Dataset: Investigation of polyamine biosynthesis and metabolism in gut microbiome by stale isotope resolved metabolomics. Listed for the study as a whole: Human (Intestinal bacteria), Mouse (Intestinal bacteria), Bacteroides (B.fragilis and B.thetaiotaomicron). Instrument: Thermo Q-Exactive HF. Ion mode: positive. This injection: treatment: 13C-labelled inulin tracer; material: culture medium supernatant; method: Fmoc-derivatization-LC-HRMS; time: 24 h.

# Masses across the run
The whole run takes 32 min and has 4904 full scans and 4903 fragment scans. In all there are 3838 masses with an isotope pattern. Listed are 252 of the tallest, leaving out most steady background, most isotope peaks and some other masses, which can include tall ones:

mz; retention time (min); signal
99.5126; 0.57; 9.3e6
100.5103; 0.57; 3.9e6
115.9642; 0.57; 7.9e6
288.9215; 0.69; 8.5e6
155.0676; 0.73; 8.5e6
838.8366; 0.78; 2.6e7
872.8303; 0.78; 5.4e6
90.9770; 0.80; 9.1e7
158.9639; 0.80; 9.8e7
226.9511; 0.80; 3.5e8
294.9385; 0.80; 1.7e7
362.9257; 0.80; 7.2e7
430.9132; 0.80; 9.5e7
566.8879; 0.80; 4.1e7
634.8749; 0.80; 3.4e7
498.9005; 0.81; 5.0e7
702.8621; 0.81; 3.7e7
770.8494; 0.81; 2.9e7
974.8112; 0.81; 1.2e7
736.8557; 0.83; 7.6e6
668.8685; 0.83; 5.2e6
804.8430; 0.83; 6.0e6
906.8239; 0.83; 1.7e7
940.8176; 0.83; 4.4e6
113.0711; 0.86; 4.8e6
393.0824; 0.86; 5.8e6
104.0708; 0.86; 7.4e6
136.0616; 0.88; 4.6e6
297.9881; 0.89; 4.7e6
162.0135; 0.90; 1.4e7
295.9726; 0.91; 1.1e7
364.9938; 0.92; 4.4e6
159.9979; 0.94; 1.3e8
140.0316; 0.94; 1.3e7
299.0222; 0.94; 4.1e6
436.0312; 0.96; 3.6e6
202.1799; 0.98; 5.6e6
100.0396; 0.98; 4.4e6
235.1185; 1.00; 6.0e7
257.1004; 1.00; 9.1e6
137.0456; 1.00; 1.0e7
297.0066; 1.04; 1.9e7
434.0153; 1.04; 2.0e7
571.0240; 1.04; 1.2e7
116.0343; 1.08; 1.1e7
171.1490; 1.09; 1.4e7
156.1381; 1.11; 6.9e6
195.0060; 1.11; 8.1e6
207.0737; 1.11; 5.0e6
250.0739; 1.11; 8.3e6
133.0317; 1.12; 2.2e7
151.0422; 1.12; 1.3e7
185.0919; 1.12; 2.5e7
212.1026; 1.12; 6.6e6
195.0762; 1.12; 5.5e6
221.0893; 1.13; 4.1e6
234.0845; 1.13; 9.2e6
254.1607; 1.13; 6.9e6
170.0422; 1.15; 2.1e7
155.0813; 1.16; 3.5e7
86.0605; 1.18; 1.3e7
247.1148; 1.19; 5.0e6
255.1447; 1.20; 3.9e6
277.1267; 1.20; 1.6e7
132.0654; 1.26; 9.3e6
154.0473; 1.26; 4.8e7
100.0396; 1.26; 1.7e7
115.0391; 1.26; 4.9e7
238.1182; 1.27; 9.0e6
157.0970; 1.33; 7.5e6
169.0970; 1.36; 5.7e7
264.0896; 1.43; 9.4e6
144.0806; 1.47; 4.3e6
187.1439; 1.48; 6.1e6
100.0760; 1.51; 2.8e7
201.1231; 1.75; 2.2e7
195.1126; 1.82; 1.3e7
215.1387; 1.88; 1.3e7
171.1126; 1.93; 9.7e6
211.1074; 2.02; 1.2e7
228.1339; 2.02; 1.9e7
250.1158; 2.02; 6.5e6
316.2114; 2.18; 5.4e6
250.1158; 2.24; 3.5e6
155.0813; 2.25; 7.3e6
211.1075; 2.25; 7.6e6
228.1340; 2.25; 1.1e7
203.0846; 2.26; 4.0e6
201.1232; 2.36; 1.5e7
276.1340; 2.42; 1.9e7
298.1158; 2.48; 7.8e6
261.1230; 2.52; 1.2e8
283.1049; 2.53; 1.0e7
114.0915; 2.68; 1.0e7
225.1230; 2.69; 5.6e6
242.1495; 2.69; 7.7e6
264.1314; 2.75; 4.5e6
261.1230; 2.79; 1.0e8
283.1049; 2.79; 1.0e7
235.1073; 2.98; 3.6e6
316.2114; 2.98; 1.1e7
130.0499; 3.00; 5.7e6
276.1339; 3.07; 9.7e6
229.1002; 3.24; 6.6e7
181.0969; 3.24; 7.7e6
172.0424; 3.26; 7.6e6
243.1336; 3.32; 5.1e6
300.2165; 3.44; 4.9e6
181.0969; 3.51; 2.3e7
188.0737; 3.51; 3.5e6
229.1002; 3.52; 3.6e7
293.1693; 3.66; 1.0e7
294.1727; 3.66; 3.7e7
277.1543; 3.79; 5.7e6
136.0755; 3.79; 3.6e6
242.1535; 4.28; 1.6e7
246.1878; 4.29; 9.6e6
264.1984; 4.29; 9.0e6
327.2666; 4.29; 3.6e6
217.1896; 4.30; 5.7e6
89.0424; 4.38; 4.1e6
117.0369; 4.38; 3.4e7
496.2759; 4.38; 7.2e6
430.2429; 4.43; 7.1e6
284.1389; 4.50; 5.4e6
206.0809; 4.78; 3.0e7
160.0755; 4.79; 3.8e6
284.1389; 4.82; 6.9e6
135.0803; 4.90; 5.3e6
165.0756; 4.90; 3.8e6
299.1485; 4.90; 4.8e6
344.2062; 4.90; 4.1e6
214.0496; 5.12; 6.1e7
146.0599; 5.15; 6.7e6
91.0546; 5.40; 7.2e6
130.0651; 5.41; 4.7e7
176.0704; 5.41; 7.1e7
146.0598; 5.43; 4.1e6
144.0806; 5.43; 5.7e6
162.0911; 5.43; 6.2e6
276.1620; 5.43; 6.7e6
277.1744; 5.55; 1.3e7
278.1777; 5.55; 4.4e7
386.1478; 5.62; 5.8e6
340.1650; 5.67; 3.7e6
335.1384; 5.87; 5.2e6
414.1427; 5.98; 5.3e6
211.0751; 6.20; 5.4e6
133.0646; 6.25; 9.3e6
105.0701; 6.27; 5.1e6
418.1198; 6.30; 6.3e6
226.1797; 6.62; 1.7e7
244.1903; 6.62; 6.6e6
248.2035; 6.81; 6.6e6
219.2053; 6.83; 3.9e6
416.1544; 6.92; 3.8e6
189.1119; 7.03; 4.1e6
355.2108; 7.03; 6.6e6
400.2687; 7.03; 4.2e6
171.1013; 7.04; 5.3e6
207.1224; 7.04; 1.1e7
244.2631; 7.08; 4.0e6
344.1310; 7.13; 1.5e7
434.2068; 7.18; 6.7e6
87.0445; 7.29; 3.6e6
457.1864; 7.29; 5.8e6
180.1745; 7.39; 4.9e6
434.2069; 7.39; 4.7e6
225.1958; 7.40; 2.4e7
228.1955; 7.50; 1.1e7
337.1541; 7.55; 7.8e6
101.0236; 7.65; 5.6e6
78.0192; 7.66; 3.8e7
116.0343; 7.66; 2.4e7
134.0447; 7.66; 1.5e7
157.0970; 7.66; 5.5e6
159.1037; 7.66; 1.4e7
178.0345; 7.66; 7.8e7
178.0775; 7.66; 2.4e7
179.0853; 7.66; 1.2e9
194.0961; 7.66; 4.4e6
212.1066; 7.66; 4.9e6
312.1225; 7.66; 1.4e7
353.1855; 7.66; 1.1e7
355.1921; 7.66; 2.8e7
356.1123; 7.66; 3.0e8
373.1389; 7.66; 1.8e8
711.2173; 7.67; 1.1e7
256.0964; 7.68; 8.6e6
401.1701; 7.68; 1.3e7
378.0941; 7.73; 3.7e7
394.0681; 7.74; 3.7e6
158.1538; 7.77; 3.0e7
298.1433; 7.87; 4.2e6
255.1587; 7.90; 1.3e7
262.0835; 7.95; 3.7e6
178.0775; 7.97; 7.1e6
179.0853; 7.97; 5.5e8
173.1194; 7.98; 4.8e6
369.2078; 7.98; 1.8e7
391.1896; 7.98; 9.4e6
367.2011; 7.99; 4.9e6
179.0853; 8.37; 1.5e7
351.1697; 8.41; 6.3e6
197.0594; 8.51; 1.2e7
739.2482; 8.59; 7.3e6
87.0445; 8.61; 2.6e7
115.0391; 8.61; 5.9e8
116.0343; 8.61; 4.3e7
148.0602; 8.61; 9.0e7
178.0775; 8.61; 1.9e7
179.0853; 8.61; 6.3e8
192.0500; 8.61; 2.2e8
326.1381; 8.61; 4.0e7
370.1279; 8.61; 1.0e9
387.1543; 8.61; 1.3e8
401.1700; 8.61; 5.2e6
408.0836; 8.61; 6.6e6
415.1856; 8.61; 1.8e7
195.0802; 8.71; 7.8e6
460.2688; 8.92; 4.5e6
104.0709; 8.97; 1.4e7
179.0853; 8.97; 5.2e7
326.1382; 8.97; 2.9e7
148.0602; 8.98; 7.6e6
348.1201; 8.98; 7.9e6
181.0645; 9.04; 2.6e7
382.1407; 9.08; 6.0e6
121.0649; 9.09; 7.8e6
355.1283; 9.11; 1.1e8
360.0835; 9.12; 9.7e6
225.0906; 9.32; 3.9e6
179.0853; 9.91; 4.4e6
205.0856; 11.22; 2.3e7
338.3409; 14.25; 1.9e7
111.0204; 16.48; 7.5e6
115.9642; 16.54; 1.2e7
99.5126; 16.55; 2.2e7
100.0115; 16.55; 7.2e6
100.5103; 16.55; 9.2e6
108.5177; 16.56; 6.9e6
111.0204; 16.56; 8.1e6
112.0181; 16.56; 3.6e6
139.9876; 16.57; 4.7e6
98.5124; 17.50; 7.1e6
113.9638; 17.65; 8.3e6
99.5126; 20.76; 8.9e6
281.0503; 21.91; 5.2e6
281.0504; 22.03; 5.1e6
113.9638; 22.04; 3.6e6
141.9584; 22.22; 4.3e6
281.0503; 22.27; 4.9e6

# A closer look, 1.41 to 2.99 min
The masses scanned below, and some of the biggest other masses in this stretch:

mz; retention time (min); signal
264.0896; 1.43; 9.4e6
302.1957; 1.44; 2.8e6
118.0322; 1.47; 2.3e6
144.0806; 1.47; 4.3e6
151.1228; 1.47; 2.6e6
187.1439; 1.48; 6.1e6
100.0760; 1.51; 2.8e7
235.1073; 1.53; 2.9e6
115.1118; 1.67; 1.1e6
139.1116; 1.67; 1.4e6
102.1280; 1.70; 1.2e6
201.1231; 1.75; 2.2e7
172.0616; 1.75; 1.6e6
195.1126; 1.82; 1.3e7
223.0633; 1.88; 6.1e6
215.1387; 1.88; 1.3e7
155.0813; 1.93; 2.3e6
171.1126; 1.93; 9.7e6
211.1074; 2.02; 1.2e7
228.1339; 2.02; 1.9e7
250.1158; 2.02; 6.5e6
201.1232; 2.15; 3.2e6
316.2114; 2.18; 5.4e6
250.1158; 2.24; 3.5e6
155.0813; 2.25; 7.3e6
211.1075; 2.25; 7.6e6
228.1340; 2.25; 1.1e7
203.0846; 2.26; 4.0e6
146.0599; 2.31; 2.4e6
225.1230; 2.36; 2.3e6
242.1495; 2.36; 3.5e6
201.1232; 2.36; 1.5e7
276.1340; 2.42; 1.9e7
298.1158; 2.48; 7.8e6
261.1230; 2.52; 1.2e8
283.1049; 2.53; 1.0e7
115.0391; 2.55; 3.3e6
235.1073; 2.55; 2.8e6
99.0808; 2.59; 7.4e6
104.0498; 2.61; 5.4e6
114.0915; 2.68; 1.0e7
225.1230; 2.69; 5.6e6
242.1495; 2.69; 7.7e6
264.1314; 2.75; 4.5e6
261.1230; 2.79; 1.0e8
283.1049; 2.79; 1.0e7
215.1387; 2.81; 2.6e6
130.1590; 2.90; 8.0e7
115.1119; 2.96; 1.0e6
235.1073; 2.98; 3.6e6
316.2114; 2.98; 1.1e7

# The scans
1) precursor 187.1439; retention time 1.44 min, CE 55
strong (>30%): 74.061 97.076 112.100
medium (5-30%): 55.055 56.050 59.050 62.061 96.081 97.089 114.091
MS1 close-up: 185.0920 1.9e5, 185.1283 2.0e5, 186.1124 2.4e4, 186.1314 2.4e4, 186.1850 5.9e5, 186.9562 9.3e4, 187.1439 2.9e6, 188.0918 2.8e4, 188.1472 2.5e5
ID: Likely formula C9H18N2O2 ([M+H]+, ion C9H19N2O2+). Estimated probability 0.88.
Peak formulas, by exact mass:
  m/z 55.055 C4H7+
  m/z 56.050 C3H6N+
  m/z 59.050 C3H7O+
  m/z 62.061 C2H8NO+
  m/z 74.061 C3H8NO+
  m/z 96.081 C6H10N+ loss of C3H9NO2
  m/z 97.076 C5H9N2+ loss of C4H10O2
  m/z 114.091 C6H12NO+ loss of C3H7NO
Ranked candidates for C9H18N2O2 [M+H]+:
  CC1(C)CC(=NO)CC(C)(C)N1O (25%)
  5-ethyl-3-hydroxy-2,2,4,4-tetramethyl-1-oxidoimidazol-1-ium, CCC1=[N+]([O-])C(C)(C)N(O)C1(C)C (11%)
  3-hydroxy-2,2,4,4,6-pentamethyl-1-oxido-5H-pyrimidin-1-ium, CC1=[N+]([O-])C(C)(C)N(O)C(C)(C)C1 (7%)
  CC1=[N+]([O-])C(C)C(C)N(O)C1(C)C (5%)
  something else (52%)

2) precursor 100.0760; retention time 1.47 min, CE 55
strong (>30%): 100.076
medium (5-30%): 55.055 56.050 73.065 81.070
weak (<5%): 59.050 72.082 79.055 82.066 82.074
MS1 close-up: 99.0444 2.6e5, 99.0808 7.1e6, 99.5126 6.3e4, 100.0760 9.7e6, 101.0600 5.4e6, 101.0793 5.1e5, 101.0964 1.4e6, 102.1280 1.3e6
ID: Likely formula C5H9NO ([M+H]+, ion C5H10NO+). Estimated probability 0.81.
Peak formulas, by exact mass:
  m/z 55.055 C4H7+ loss of CH3NO
  m/z 56.050 C3H6N+ loss of C2H4O
  m/z 59.050 C3H7O+ loss of C2H3N
  m/z 72.082 C4H10N+ loss of CO
  m/z 73.065 C4H9O+ loss of HCN
  m/z 82.066 C5H8N+ loss of H2O
  m/z 100.076 precursor

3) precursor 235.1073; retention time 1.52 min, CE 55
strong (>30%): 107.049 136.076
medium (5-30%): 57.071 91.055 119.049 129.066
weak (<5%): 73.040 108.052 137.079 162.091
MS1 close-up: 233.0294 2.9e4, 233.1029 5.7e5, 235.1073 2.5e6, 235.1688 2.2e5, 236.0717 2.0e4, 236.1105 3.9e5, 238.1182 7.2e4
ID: Tentatively cyclo(L-Tyr-Ala), CC1NC(=O)C(Cc2ccc(O)cc2)NC1=O or a related isomer (C12H14N2O3, [M+H]+). Estimated probability 0.66. Likely class: Carboxylic acids and derivatives.
Peak formulas, by exact mass:
  m/z 57.071 C4H9+
  m/z 91.055 C7H7+
  m/z 107.049 C7H7O+
  m/z 119.049 C8H7O+
  m/z 129.066 C5H9N2O2+
  m/z 136.076 C8H10NO+ loss of C4H5NO2

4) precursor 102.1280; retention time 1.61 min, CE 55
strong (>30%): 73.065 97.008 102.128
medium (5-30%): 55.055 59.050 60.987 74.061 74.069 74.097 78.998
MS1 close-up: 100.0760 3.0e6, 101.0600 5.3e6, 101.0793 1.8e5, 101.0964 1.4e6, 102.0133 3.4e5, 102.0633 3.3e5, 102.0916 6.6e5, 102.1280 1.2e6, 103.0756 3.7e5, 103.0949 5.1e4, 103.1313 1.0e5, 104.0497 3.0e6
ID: Ion formula probably C6H16N+. This spectrum alone may not be enough to confirm it. Some main peaks are unassigned, so the spectrum may be mixed. The spectrum may be mixed.

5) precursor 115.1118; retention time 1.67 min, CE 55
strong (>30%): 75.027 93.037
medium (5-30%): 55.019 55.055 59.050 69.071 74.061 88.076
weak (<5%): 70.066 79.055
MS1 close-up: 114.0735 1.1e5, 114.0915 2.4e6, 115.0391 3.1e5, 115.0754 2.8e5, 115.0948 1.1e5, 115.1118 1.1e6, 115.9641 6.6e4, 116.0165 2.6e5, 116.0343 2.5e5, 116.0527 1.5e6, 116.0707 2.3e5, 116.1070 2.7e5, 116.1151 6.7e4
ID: Likely formula C7H14O ([M+H]+, ion C7H15O+). Some main peaks are unassigned, so the spectrum may be mixed.

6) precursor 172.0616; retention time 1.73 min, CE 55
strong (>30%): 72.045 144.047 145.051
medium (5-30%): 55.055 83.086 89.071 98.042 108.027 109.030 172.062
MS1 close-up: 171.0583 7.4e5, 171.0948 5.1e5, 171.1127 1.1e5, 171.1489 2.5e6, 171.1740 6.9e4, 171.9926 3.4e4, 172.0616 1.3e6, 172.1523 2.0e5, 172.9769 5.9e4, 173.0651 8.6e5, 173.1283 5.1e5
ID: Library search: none. No confident formula. Losses from the precursor: HCN to 145.051. Small ions: 145.051 C7H5N4+.

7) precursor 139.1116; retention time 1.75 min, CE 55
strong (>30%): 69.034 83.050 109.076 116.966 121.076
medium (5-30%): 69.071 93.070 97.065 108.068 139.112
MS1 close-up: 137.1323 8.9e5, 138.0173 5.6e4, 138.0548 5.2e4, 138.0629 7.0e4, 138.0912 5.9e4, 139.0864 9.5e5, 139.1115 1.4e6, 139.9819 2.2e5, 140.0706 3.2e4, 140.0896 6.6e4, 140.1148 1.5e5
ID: Likely formula C9H14O ([M+H]+, ion C9H15O+).

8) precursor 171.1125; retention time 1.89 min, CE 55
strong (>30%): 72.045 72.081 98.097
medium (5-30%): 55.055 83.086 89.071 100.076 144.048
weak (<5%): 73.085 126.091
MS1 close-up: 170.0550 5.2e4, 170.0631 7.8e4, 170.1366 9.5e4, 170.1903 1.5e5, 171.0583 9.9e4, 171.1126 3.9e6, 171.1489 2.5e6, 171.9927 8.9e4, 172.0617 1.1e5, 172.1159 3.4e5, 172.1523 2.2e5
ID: Likely formula C8H14N2O2 ([M+H]+, ion C8H15N2O2+). Estimated probability 0.86.
Peak formulas, by exact mass:
  m/z 55.055 C4H7+
  m/z 72.045 C3H6NO+ loss of C5H9NO
  m/z 72.081 C4H10N+ loss of C4H5NO2
  m/z 83.086 C6H11+ loss of C2H4N2O2
  m/z 89.071 C3H9N2O+ loss of C5H6O
  m/z 98.097 C6H12N+ loss of C2H3NO2
  m/z 100.076 C5H10NO+ loss of C3H5NO
  m/z 126.091 C7H12NO+ loss of CH3NO
Ranked candidates for C8H14N2O2 [M+H]+:
  2-methyl-5-propan-2-yl-2,5-dihydropyrazine-3,6-diol, CC1N=C(O)C(C(C)C)N=C1O (44%)
  3-ethyl-3,6-dimethylpiperazine-2,5-dione, CCC1(C)NC(=O)C(C)NC1=O (4%)
  something else (52%)

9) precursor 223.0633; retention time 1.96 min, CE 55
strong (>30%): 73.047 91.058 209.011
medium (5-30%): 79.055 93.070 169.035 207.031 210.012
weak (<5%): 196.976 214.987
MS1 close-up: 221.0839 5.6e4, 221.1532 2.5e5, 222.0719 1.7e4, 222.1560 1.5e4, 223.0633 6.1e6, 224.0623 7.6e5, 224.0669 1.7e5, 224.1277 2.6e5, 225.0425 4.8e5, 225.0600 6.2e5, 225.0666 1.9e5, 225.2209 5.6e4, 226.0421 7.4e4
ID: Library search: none. No confident formula. Small ions: 93.070 C7H9+, 79.055 C6H7+.

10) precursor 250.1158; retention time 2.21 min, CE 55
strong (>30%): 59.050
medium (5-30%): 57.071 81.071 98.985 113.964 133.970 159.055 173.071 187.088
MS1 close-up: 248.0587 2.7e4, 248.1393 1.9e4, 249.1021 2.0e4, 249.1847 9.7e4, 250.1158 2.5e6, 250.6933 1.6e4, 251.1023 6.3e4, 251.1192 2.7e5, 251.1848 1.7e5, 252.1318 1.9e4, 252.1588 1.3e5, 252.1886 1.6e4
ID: Likely formula C10H17N3O3 ([M+Na]+, ion C10H17N3NaO3+). Another ion of the same compound would help confirm this. Estimated probability 0.84.
Peak formulas, by exact mass:
  m/z 57.071 C4H9+
  m/z 59.050 C3H7O+
  m/z 159.055 C9H7N2O+
  m/z 173.071 C10H9N2O+

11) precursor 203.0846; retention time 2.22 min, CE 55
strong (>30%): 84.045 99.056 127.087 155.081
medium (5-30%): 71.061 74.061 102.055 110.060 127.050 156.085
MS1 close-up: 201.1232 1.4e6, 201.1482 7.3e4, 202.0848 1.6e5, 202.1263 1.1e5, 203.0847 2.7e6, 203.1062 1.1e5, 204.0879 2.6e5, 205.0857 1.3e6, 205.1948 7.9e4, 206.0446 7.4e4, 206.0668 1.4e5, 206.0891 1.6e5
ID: Likely formula C8H14N2O2S ([M+H]+, ion C8H15N2O2S+). Estimated probability 0.79.
Peak formulas, by exact mass:
  m/z 71.061 C3H7N2+
  m/z 74.061 C3H8NO+
  m/z 84.045 C4H6NO+
  m/z 99.056 C4H7N2O+
  m/z 102.055 C4H8NO2+
  m/z 110.060 C6H8NO+ loss of C2H7NOS
  m/z 127.050 C5H7N2O2+ loss of C3H8S
  m/z 127.087 C6H11N2O+ loss of C2H4OS
  m/z 155.081 C7H11N2O2+ loss of CH4S
Ranked candidates for C8H14N2O2S [M+H]+:
  3-methyl-6-(2-methylsulfanylethyl)piperazine-2,5-dione, CSCCC1NC(=O)C(C)NC1=O (in silico) (16%)
  something else (84%)

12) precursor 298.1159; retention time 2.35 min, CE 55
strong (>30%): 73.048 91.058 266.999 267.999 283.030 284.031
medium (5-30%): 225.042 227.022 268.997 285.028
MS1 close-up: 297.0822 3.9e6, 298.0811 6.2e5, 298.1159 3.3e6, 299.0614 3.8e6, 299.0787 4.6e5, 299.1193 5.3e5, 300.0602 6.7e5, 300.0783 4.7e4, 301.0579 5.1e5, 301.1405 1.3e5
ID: Composition C14H17N3NaO3+; not identified further. Another ion of the same compound would help confirm this. Some main peaks are unassigned, so the spectrum may be mixed.

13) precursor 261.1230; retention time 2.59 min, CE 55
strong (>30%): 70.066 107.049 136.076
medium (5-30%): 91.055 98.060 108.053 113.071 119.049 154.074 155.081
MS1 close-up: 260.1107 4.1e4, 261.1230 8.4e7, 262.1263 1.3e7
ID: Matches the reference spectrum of cyclo(tyrosyl-prolyl). Formula C14H16N2O3, ion [M+H]+, structure O=C1C(Cc2ccc(O)cc2)N=C(O)C2CCCN12.
Peak formulas, by exact mass:
  m/z 70.066 C4H8N+ pyrrolinium (proline/pyrrolidine immonium)
  m/z 91.055 C7H7+ benzyl/tropylium
  m/z 98.060 C5H8NO+
  m/z 107.049 C7H7O+ hydroxybenzyl
  m/z 113.071 C5H9N2O+
  m/z 119.049 C8H7O+
  m/z 136.076 C8H10NO+ tyrosine immonium
  m/z 154.074 C7H10N2O2+•
  m/z 155.081 C7H11N2O2+

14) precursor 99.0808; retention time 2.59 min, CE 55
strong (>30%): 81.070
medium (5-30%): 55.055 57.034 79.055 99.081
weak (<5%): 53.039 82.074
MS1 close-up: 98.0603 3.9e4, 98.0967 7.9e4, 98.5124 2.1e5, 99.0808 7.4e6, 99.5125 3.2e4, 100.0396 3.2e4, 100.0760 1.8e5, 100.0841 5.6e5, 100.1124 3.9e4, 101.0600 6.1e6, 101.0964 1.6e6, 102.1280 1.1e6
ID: Likely formula C6H10O ([M+H]+, ion C6H11O+). Estimated probability 0.79.
Peak formulas, by exact mass:
  m/z 55.055 C4H7+ loss of C2H4O
  m/z 57.034 C3H5O+ loss of C3H6
  m/z 81.070 C6H9+ loss of H2O
  m/z 99.081 precursor
Ranked candidates for C6H10O [M+H]+:
  Cyclohexanone, O=C1CCCCC1 (25%)
  3-methylcyclopentanone, CC1CCC(=O)C1 (8%)
  4-hexen-3-one, CC=CC(=O)CC (7%)
  something else (60%)

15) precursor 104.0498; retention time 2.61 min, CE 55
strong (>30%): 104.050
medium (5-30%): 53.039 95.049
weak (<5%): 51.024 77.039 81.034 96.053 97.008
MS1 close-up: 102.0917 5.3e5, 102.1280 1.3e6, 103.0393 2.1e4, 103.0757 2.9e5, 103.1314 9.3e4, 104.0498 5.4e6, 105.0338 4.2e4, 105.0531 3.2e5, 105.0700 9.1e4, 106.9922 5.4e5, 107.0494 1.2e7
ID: Composition C7H6N+; not identified further.

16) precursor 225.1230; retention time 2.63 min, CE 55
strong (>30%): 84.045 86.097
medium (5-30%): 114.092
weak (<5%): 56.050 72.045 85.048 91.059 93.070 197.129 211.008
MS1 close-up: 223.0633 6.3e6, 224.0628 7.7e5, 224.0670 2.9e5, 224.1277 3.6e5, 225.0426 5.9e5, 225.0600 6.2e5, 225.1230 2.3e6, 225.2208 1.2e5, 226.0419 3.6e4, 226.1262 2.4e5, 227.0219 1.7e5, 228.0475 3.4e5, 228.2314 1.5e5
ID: Composition C11H17N2O3+; not identified further. Estimated probability 1.00.
Peak formulas, by exact mass:
  m/z 72.045 C3H6NO+
  m/z 84.045 C4H6NO+
  m/z 86.097 C5H12N+
  m/z 93.070 C7H9+
  m/z 114.092 C6H12NO+
Ranked candidates:
  Pyroglutamylleucine, CC(C)CC(NC(=O)C1CCC(=O)N1)C(=O)O as [M+H-H2O]+ (14%)
  CC(C)CC1NC(=O)C(CCC(=O)O)NC1=O as [M+H-H2O]+ (13%)
  CC(C)CC1NC(=O)C2CC(=O)CN2C1=O as [M+H]+ (in silico) (3%)
  something else (70%)

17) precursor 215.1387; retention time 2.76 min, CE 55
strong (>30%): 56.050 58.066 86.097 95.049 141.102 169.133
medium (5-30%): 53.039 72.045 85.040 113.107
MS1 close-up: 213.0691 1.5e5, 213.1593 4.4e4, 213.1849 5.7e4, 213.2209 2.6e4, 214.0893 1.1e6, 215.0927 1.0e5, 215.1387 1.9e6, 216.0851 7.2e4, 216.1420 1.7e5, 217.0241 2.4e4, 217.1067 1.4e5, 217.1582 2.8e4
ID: Likely formula C10H18N2O3 ([M+H]+, ion C10H19N2O3+). Estimated probability 0.98.
Peak formulas, by exact mass:
  m/z 53.039 C4H5+
  m/z 56.050 C3H6N+
  m/z 58.066 C3H8N+
  m/z 72.045 C3H6NO+
  m/z 85.040 C3H5N2O+
  m/z 86.097 C5H12N+
  m/z 95.049 C6H7O+
  m/z 113.107 C6H13N2+
  m/z 141.102 C7H13N2O+ loss of C3H6O2
  m/z 169.133 C9H17N2O+ loss of CH2O2

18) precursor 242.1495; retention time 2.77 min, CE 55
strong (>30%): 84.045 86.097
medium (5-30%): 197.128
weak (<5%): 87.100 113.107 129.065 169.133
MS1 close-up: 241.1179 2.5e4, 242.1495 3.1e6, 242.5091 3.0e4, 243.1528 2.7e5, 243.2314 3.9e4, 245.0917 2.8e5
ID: Tentatively CC(C)CC1NC(=O)C(CCC(N)=O)NC1=O or a related isomer (C11H19N3O3, [M+H]+). Estimated probability 0.63.
Peak formulas, by exact mass:
  m/z 84.045 C4H6NO+
  m/z 86.097 C5H12N+
  m/z 113.107 C6H13N2+
  m/z 197.128 C10H17N2O2+ loss of CH3NO

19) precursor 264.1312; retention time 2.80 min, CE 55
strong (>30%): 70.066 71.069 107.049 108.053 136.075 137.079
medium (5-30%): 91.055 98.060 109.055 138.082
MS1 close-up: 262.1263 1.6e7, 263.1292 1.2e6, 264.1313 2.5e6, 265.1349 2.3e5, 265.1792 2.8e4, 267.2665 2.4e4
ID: Tentatively CC(C)CC1NC(=O)C(CCC(N)=O)NC1=O or a related isomer (C11H19N3O3, [M+Na]+). Another ion of the same compound would help confirm this. Estimated probability 0.58.
Peak formulas, by exact mass:
  m/z 70.066 C4H8N+
  m/z 91.055 C7H7+
  m/z 98.060 C5H8NO+
  m/z 107.049 C7H7O+
  m/z 108.053 C3H7N3Na+
  m/z 136.075 C8H10NO+

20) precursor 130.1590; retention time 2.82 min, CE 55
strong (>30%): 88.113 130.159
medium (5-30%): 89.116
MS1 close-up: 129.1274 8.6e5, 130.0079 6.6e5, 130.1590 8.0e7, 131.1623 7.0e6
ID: Composition C8H20N+; not identified further. Estimated probability 1.00.
Peak formulas, by exact mass:
  m/z 88.113 C5H14N+ loss of C3H6
  m/z 130.159 precursor

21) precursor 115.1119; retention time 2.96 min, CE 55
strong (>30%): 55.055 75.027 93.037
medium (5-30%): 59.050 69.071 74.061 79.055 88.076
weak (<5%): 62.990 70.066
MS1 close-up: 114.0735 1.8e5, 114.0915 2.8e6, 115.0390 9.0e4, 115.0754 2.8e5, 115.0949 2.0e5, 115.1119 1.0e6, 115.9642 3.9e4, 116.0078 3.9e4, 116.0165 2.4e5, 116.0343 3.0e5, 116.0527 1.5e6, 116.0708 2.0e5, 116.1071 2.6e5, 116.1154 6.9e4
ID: Likely formula C7H14O ([M+H]+, ion C7H15O+). Some main peaks are unassigned, so the spectrum may be mixed.

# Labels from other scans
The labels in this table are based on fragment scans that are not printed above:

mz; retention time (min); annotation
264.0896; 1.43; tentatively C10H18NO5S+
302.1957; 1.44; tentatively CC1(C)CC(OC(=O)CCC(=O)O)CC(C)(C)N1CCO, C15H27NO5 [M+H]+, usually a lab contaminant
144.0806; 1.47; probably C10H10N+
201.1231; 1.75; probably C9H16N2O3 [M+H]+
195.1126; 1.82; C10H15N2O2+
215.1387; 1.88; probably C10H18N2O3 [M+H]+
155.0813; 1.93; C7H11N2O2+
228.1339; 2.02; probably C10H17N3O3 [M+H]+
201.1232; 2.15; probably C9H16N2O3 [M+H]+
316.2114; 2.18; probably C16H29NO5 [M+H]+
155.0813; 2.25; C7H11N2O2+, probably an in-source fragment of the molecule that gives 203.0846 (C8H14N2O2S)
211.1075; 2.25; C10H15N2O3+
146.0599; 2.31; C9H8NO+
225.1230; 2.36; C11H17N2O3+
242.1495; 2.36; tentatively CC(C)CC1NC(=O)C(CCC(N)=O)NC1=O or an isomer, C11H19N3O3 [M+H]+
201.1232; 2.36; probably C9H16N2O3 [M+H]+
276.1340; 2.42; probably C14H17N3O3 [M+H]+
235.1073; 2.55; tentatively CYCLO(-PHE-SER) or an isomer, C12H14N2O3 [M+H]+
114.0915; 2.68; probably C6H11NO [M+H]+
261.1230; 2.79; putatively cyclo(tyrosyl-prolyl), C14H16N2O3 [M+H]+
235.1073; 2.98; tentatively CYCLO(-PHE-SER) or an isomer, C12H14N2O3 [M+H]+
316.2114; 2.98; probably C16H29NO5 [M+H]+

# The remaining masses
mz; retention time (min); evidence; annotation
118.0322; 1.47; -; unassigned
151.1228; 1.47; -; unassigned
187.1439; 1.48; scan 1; probably C9H18N2O2 [M+H]+
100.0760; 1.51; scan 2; probably C5H9NO [M+H]+
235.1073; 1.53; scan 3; tentatively cyclo(L-Tyr-Ala) or an isomer, C12H14N2O3 [M+H]+
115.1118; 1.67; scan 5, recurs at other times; probably C7H14O [M+H]+ (the spectrum may be mixed) (perhaps background, or a peak's tail)
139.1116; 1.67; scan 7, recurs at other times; probably C9H14O [M+H]+ (perhaps background, or a peak's tail)
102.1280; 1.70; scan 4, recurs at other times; tentatively C6H16N+ (the spectrum may be mixed) (perhaps background, or a peak's tail)
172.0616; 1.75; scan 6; unassigned
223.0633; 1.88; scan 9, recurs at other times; unassigned (perhaps background, or a peak's tail)
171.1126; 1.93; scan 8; probably C8H14N2O2 [M+H]+
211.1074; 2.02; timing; probably [M+H-NH3]+ of the molecule that gives 228.1339 (C10H17N3O3)
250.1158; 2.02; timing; probably [M+Na]+ of the molecule that gives 228.1339 (C10H17N3O3)
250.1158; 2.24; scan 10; probably C10H17N3O3 [M+Na]+
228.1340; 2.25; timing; probably [M+H]+ of the molecule that gives 250.1158 (C10H17N3O3)
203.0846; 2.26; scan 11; probably C8H14N2O2S [M+H]+
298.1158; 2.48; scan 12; probably C14H17N3NaO3+ (the spectrum may be mixed)
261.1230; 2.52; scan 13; putatively cyclo(tyrosyl-prolyl), C14H16N2O3 [M+H]+
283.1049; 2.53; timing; probably [M+Na]+ of the molecule that gives 261.1230 (putatively cyclo(tyrosyl-prolyl))
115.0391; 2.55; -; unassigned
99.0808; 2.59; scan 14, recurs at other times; probably C6H10O [M+H]+ (perhaps background, or a peak's tail)
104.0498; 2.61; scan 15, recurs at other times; probably C7H6N+ (perhaps background, or a peak's tail)
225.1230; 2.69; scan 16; C11H17N2O3+
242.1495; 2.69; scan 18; tentatively CC(C)CC1NC(=O)C(CCC(N)=O)NC1=O or an isomer, C11H19N3O3 [M+H]+
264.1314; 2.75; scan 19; tentatively CC(C)CC1NC(=O)C(CCC(N)=O)NC1=O or an isomer, C11H19N3O3 [M+Na]+
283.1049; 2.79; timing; probably [M+Na]+ of the molecule that gives 261.1230 (putatively cyclo(tyrosyl-prolyl))
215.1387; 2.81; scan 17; probably C10H18N2O3 [M+H]+
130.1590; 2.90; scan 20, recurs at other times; C8H20N+ (perhaps background, or a peak's tail)
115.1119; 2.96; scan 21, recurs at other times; probably C7H14O [M+H]+ (the spectrum may be mixed) (perhaps background, or a peak's tail)

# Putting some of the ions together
- At 2.02 min, 3 masses probably come from one molecule, C10H17N3O3: 228.1339 [M+H]+, 250.1158 [M+Na]+ and 211.1074 [M+H-NH3]+.
- At 2.24 min, 2 masses probably come from one molecule, C10H17N3O3: 250.1158 [M+Na]+ and 228.1340 [M+H]+.
- At 2.26 min, 2 masses probably come from one molecule, C8H14N2O2S: 203.0846 [M+H]+ and 155.0813 fragment.
- At 2.52 min, 2 masses probably come from one molecule, putatively cyclo(tyrosyl-prolyl) (C14H16N2O3): 261.1230 [M+H]+ and 283.1049 [M+Na]+.
- At 2.79 min, 2 masses probably come from one molecule, putatively cyclo(tyrosyl-prolyl) (C14H16N2O3): 261.1230 [M+H]+ and 283.1049 [M+Na]+.